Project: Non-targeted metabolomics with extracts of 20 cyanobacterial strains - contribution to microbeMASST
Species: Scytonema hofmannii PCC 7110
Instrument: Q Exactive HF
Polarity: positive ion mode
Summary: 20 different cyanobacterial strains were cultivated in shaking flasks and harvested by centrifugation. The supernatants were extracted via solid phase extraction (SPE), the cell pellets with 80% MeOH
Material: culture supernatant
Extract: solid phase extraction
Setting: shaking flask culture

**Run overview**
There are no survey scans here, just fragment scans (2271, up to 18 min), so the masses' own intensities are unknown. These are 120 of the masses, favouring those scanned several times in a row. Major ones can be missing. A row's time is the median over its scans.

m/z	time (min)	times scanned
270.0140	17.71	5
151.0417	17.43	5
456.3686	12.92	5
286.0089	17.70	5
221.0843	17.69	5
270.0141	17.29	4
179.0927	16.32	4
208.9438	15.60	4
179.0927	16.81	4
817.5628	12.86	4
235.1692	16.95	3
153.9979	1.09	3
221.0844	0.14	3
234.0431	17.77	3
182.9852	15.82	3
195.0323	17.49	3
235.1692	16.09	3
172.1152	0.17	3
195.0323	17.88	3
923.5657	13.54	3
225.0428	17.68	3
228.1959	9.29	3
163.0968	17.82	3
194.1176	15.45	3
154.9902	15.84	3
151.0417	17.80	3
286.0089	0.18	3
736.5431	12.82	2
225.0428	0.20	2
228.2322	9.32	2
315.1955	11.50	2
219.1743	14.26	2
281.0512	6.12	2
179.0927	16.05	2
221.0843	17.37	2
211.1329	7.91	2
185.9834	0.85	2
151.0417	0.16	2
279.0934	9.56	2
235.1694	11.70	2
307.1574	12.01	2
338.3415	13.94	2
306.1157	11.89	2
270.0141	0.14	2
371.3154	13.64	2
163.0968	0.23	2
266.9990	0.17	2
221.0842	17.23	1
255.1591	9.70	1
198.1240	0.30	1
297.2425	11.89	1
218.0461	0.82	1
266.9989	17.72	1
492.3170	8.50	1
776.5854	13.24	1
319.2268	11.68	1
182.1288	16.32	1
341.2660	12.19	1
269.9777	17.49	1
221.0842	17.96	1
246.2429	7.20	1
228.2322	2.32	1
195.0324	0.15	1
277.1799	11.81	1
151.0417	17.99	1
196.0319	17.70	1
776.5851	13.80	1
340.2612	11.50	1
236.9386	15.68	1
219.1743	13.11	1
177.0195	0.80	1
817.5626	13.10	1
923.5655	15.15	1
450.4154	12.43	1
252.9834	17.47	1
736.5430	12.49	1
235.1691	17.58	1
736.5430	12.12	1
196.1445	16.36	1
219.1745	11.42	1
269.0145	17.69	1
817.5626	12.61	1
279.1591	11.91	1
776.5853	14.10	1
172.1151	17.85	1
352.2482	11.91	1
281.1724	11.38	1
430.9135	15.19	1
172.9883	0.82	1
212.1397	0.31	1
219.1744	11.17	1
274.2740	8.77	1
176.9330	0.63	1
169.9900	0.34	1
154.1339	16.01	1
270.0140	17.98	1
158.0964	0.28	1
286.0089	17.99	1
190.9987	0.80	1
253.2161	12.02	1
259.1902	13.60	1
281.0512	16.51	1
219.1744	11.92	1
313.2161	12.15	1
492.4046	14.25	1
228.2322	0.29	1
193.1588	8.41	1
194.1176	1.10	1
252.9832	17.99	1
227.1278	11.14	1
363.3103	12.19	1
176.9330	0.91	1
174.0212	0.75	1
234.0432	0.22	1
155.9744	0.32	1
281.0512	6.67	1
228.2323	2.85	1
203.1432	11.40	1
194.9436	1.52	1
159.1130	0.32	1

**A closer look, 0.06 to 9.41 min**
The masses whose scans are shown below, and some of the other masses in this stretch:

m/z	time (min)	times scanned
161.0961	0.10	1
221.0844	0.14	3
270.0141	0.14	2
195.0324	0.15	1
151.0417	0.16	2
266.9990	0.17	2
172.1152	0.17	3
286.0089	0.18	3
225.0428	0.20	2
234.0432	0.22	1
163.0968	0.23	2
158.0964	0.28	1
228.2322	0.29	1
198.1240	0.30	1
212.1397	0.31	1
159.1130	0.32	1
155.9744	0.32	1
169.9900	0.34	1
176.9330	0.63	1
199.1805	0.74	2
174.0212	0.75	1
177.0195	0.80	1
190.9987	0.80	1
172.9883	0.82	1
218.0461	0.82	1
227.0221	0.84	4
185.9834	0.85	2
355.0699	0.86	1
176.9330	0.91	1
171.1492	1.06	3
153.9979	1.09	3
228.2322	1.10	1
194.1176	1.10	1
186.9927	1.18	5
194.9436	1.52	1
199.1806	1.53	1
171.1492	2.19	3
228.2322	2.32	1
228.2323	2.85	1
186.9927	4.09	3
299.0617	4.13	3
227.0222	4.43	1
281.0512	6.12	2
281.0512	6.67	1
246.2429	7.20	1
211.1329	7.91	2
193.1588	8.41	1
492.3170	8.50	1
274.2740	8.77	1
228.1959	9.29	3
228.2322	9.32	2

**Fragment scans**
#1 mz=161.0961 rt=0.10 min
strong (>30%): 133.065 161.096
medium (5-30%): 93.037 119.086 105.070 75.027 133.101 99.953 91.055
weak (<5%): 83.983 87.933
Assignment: Ion formula C11H13O+; adduct and structure open.
Fragment ions:
91.055 C7H7+ (loss of C4H6O)
105.070 C8H9+ (loss of C3H4O)
119.086 C9H11+ (loss of C2H2O)
133.065 C9H9O+ (loss of C2H4)
133.101 C10H13+ (loss of CO)
161.096 precursor

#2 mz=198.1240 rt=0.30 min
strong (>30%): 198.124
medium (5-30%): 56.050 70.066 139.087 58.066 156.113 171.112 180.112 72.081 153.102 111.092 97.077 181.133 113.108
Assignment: Ion formula probably C9H16N3O2+. This spectrum alone may not be enough to confirm it.
Fragment ions:
56.050 C3H6N+
58.066 C3H8N+
70.066 C4H8N+
72.081 C4H10N+
97.077 C5H9N2+
111.092 C6H11N2+ (loss of C3H5NO2)
113.108 C6H13N2+ (loss of C3H3NO2)
139.087 C7H11N2O+ (loss of C2H5NO)
153.102 C8H13N2O+ (loss of CH3NO)
156.113 C7H14N3O+ (loss of C2H2O)
171.112 C8H15N2O2+ (loss of HCN)
198.124 precursor

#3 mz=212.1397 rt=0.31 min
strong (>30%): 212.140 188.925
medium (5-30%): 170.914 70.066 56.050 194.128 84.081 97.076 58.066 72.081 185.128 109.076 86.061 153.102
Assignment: Mass differences fit H2O to 194.128. Small ions: 109.076 C6H9N2+, 97.076 C5H9N2+, 86.061 C4H8NO+, 84.081 C5H10N+, 72.081 C4H10N+, 70.066 C4H8N+, 58.066 C3H8N+, 56.050 C3H6N+. Possible markers: 84.081 (lysine or pipecolate immonium), 70.066 (proline immonium). No confident formula. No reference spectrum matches.

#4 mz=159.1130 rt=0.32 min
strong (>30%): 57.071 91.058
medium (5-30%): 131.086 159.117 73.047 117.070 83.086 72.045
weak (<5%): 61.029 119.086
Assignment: Small ions: 83.086 C6H11+, 72.045 C3H6NO+. No confident formula. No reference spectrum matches.

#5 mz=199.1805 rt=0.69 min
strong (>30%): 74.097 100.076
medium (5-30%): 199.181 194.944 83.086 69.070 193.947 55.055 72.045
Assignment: Ion C11H23N2O+, likely [M+H]+ of C11H22N2O; structure open. Likely class: Organic carbonic acids and derivatives.
Fragment ions:
55.055 C4H7+
69.070 C5H9+
72.045 C3H6NO+
74.097 C4H12N+
83.086 C6H11+
100.076 C5H10NO+ (loss of C6H13N)
199.181 precursor
Chance of each structure for C11H22N2O [M+H]+:
20% 3-cyclohexyl-1,1-diethylurea, CCN(CC)C(=O)NC1CCCCC1
80% not listed

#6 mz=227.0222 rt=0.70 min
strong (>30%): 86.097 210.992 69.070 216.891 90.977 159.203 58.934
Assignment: Reads as inorganic or metal-containing ion. This scan alone may not settle the call.

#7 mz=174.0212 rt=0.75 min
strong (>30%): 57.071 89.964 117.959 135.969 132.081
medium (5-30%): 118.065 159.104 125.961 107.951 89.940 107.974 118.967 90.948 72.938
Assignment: Reads as inorganic or metal-containing ion.

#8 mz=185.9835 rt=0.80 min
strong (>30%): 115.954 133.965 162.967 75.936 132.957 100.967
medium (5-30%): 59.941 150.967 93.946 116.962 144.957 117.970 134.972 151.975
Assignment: Reads as inorganic or metal-containing ion.

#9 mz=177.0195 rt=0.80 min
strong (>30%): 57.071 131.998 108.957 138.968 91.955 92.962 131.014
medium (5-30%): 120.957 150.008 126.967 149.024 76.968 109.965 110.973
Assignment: Mass differences fit CH3NO to 131.998, CH2O2 to 131.014, C4H8 to 120.957, C5H8 to 108.957. No confident formula. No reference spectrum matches.

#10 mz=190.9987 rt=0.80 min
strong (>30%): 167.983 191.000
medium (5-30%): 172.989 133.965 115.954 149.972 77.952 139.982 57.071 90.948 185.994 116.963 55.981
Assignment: Reads as inorganic or metal-containing ion.

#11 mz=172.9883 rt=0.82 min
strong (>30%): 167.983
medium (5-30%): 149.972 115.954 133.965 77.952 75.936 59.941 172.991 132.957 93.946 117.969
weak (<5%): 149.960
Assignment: Reads as inorganic or metal-containing ion.

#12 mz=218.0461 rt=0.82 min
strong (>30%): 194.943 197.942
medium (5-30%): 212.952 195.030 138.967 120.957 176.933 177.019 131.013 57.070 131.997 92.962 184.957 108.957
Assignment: Reads as inorganic or metal-containing ion.

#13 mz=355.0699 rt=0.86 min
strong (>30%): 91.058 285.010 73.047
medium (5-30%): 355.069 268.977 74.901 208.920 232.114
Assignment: Reads as siloxane background ion.

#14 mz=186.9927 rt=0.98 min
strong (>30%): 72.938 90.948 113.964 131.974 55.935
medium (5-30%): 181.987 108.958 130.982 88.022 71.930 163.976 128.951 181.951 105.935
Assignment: Reads as inorganic or metal-containing ion.

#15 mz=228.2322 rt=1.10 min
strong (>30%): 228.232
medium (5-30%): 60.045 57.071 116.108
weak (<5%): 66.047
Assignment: Ion C14H30NO+, likely [M+H]+ of C14H29NO; structure open.
Fragment ions:
57.071 C4H9+
60.045 C2H6NO+
116.108 C6H14NO+
228.232 precursor
Chance of each structure for C14H29NO [M+H]+:
44% Tetradecanamide, CCCCCCCCCCCCCC(N)=O
5% N-dodecylacetamide, CCCCCCCCCCCCNC(C)=O
51% not listed

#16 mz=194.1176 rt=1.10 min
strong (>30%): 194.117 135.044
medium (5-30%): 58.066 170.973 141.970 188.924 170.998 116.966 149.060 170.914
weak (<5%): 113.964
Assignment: Ion formula probably C11H16NO2+. This spectrum alone may not be enough to confirm it.
Fragment ions:
58.066 C3H8N+
135.044 C8H7O2+ (loss of C3H9N)
149.060 C9H9O2+ (loss of C2H7N)
194.117 precursor
Chance of each structure:
25% (3-carboxyphenyl)methyl-trimethylazanium, C[N+](C)(C)Cc1cccc(C(=O)O)c1 as [M]+
15% (4-carboxyphenyl)methyl-trimethylazanium, C[N+](C)(C)Cc1ccc(C(=O)O)cc1 as [M]+
3% 1,3-Benzodioxolylbutanamine, CCC(N)Cc1ccc2c(c1)OCO2 as [M+H]+
57% not listed

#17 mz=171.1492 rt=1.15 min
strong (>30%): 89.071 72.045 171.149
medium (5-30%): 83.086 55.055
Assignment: Ion C9H19N2O+, likely [M+H]+ of C9H18N2O; structure open.
Fragment ions:
55.055 C4H7+
72.045 C3H6NO+ (loss of C6H13N)
83.086 C6H11+ (loss of C3H8N2O)
89.071 C3H9N2O+ (loss of C6H10)
171.149 precursor
Chance of each structure for C9H18N2O [M+H]+:
28% 3-Cyclohexyl-1,1-dimethylurea, CN(C)C(=O)NC1CCCCC1
72% not listed

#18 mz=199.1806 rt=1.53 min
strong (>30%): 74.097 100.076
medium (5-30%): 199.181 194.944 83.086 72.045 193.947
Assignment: Ion C11H23N2O+, likely [M+H]+ of C11H22N2O; structure open. Likely class: Organic carbonic acids and derivatives.
Fragment ions:
72.045 C3H6NO+
74.097 C4H12N+
83.086 C6H11+
100.076 C5H10NO+ (loss of C6H13N)
199.181 precursor
Chance of each structure for C11H22N2O [M+H]+:
20% 3-cyclohexyl-1,1-diethylurea, CCN(CC)C(=O)NC1CCCCC1
80% not listed

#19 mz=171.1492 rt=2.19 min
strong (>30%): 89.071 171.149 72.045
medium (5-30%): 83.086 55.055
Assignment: Ion C9H19N2O+, likely [M+H]+ of C9H18N2O; structure open.
Fragment ions:
55.055 C4H7+
72.045 C3H6NO+ (loss of C6H13N)
83.086 C6H11+ (loss of C3H8N2O)
89.071 C3H9N2O+ (loss of C6H10)
171.149 precursor
Chance of each structure for C9H18N2O [M+H]+:
28% 3-Cyclohexyl-1,1-dimethylurea, CN(C)C(=O)NC1CCCCC1
72% not listed

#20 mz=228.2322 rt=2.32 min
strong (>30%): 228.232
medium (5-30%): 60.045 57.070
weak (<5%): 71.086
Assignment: Ion C14H30NO+, likely [M+H]+ of C14H29NO; structure open.
Fragment ions:
57.070 C4H9+
60.045 C2H6NO+
71.086 C5H11+
228.232 precursor
Chance of each structure for C14H29NO [M+H]+:
48% N-dodecylacetamide, CCCCCCCCCCCCNC(C)=O
52% not listed

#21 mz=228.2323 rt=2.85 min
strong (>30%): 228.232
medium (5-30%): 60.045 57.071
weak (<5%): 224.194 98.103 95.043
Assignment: Ion C14H30NO+, likely [M+H]+ of C14H29NO; structure open.
Fragment ions:
57.071 C4H9+
60.045 C2H6NO+
228.232 precursor
Chance of each structure for C14H29NO [M+H]+:
8% N-dodecylacetamide, CCCCCCCCCCCCNC(C)=O
6% CC(=O)NCCCCCCCCCC(C)C (in silico)
4% Tetradecanamide, CCCCCCCCCCCCCC(N)=O
3% N-dodecan-2-ylacetamide, CCCCCCCCCCC(C)NC(C)=O
79% not listed

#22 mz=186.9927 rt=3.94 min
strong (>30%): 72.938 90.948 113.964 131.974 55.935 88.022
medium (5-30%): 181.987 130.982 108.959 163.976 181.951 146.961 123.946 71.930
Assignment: Reads as inorganic or metal-containing ion.

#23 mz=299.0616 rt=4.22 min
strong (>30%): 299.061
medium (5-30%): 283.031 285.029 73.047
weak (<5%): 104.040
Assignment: Ion formula probably C13H16ClN2O2S+.
Fragment ions:
283.031 C12H12ClN2O2S+ (loss of CH4)
299.061 precursor

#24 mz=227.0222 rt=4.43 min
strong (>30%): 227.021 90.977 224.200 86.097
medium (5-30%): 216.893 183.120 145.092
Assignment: Reads as inorganic or metal-containing ion. This scan alone may not settle the call.

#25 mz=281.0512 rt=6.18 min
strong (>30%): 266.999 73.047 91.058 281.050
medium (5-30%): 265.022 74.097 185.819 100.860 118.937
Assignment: Reads as siloxane background ion.

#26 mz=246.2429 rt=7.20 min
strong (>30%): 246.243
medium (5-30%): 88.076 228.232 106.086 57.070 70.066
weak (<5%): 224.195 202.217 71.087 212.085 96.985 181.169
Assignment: Ion formula C14H32NO2+; adduct and structure open.
Fragment ions:
57.070 C4H9+
71.087 C5H11+
202.217 C12H28NO+ (loss of C2H4O)
228.232 C14H30NO+ (loss of H2O)
246.243 precursor

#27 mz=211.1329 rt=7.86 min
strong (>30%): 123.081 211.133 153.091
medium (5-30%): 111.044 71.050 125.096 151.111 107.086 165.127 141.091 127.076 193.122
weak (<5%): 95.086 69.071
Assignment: Ion formula C12H19O3+; adduct and structure open.
Fragment ions:
69.071 C5H9+
71.050 C4H7O+
95.086 C7H11+
107.086 C8H11+
111.044 C6H7O2+
123.081 C8H11O+ (loss of C4H8O2)
125.096 C8H13O+ (loss of C4H6O2)
127.076 C7H11O2+ (loss of C5H8O)
141.091 C8H13O2+ (loss of C4H6O)
151.111 C10H15O+ (loss of C2H4O2)
153.091 C9H13O2+ (loss of C3H6O)
165.127 C11H17O+ (loss of CH2O2)
193.122 C12H17O2+ (loss of H2O)
211.133 precursor

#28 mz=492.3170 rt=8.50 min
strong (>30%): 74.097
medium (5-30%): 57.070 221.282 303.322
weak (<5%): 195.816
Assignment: Ion formula probably C24H46NO9+. This ion alone may not settle the call.
Fragment ions:
57.070 C4H9+

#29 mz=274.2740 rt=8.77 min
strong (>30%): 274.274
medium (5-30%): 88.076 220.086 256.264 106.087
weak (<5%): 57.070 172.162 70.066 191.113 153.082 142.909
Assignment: [M+H]+ of C16H35NO2; a weak lead is Lauryldiethanolamine, CCCCCCCCCCCCN(CCO)CCO or something close to it.
Fragment ions:
57.070 C4H9+
70.066 C4H8N+
88.076 C4H10NO+
106.087 C4H12NO2+
256.264 C16H34NO+ (loss of H2O)
274.274 precursor

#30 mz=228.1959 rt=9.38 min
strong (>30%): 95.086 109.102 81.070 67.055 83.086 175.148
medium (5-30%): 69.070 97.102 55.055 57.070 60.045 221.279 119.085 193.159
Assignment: Ion formula C13H26NO2+; adduct and structure open.
Fragment ions:
55.055 C4H7+
57.070 C4H9+
67.055 C5H7+
69.070 C5H9+
81.070 C6H9+
83.086 C6H11+
95.086 C7H11+
97.102 C7H13+
109.102 C8H13+
119.085 C9H11+
175.148 C13H19+ (loss of 2 H2O + NH3)
193.159 C13H21O+ (loss of H2O + NH3)

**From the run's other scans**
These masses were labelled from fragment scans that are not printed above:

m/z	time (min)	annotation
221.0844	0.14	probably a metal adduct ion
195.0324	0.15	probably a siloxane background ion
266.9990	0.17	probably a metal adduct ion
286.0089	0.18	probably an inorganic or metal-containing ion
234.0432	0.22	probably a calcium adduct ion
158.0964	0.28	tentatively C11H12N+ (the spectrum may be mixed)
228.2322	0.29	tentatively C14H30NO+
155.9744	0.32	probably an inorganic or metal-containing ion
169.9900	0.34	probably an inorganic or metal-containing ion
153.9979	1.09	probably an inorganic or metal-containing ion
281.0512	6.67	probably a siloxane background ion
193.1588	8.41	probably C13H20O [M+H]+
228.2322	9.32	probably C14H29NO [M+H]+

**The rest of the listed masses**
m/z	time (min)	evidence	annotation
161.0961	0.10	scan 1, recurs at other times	C11H13O+ (perhaps background, or a peak's tail)
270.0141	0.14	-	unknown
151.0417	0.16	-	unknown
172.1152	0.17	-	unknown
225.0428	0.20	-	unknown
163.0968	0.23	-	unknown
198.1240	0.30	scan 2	tentatively C9H16N3O2+
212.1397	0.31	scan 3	unknown
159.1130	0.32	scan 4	unknown
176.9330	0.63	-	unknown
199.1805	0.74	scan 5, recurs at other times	probably C11H22N2O [M+H]+ (perhaps background, or a peak's tail)
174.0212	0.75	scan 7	probably an inorganic or metal-containing ion
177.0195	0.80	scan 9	unknown
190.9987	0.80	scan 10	probably an inorganic or metal-containing ion
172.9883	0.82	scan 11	probably an inorganic or metal-containing ion
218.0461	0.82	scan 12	probably an inorganic or metal-containing ion
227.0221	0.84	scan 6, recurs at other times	probably an inorganic or metal-containing ion (perhaps background, or a peak's tail)
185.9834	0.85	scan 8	probably an inorganic or metal-containing ion
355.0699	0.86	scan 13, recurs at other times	probably a siloxane background ion (perhaps background, or a peak's tail)
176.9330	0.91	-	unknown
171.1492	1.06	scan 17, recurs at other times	probably C9H18N2O [M+H]+ (perhaps background, or a peak's tail)
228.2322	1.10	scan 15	probably C14H29NO [M+H]+
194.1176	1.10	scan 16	tentatively C11H16NO2+
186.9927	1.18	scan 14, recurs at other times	probably an inorganic or metal-containing ion (perhaps background, or a peak's tail)
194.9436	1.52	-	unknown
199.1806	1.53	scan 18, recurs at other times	probably C11H22N2O [M+H]+ (perhaps background, or a peak's tail)
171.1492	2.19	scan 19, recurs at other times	probably C9H18N2O [M+H]+ (perhaps background, or a peak's tail)
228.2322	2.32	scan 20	probably C14H29NO [M+H]+
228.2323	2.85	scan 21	probably C14H29NO [M+H]+
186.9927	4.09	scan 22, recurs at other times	probably an inorganic or metal-containing ion (perhaps background, or a peak's tail)
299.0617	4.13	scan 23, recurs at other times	tentatively C13H16ClN2O2S+ (perhaps background, or a peak's tail)
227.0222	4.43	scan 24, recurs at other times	probably an inorganic or metal-containing ion (perhaps background, or a peak's tail)
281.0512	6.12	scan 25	probably a siloxane background ion
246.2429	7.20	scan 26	C14H32NO2+
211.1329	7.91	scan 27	C12H19O3+
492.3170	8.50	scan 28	tentatively C24H46NO9+
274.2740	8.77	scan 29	tentatively Lauryldiethanolamine or an isomer, C16H35NO2 [M+H]+, usually a lab contaminant
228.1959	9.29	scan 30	C13H26NO2+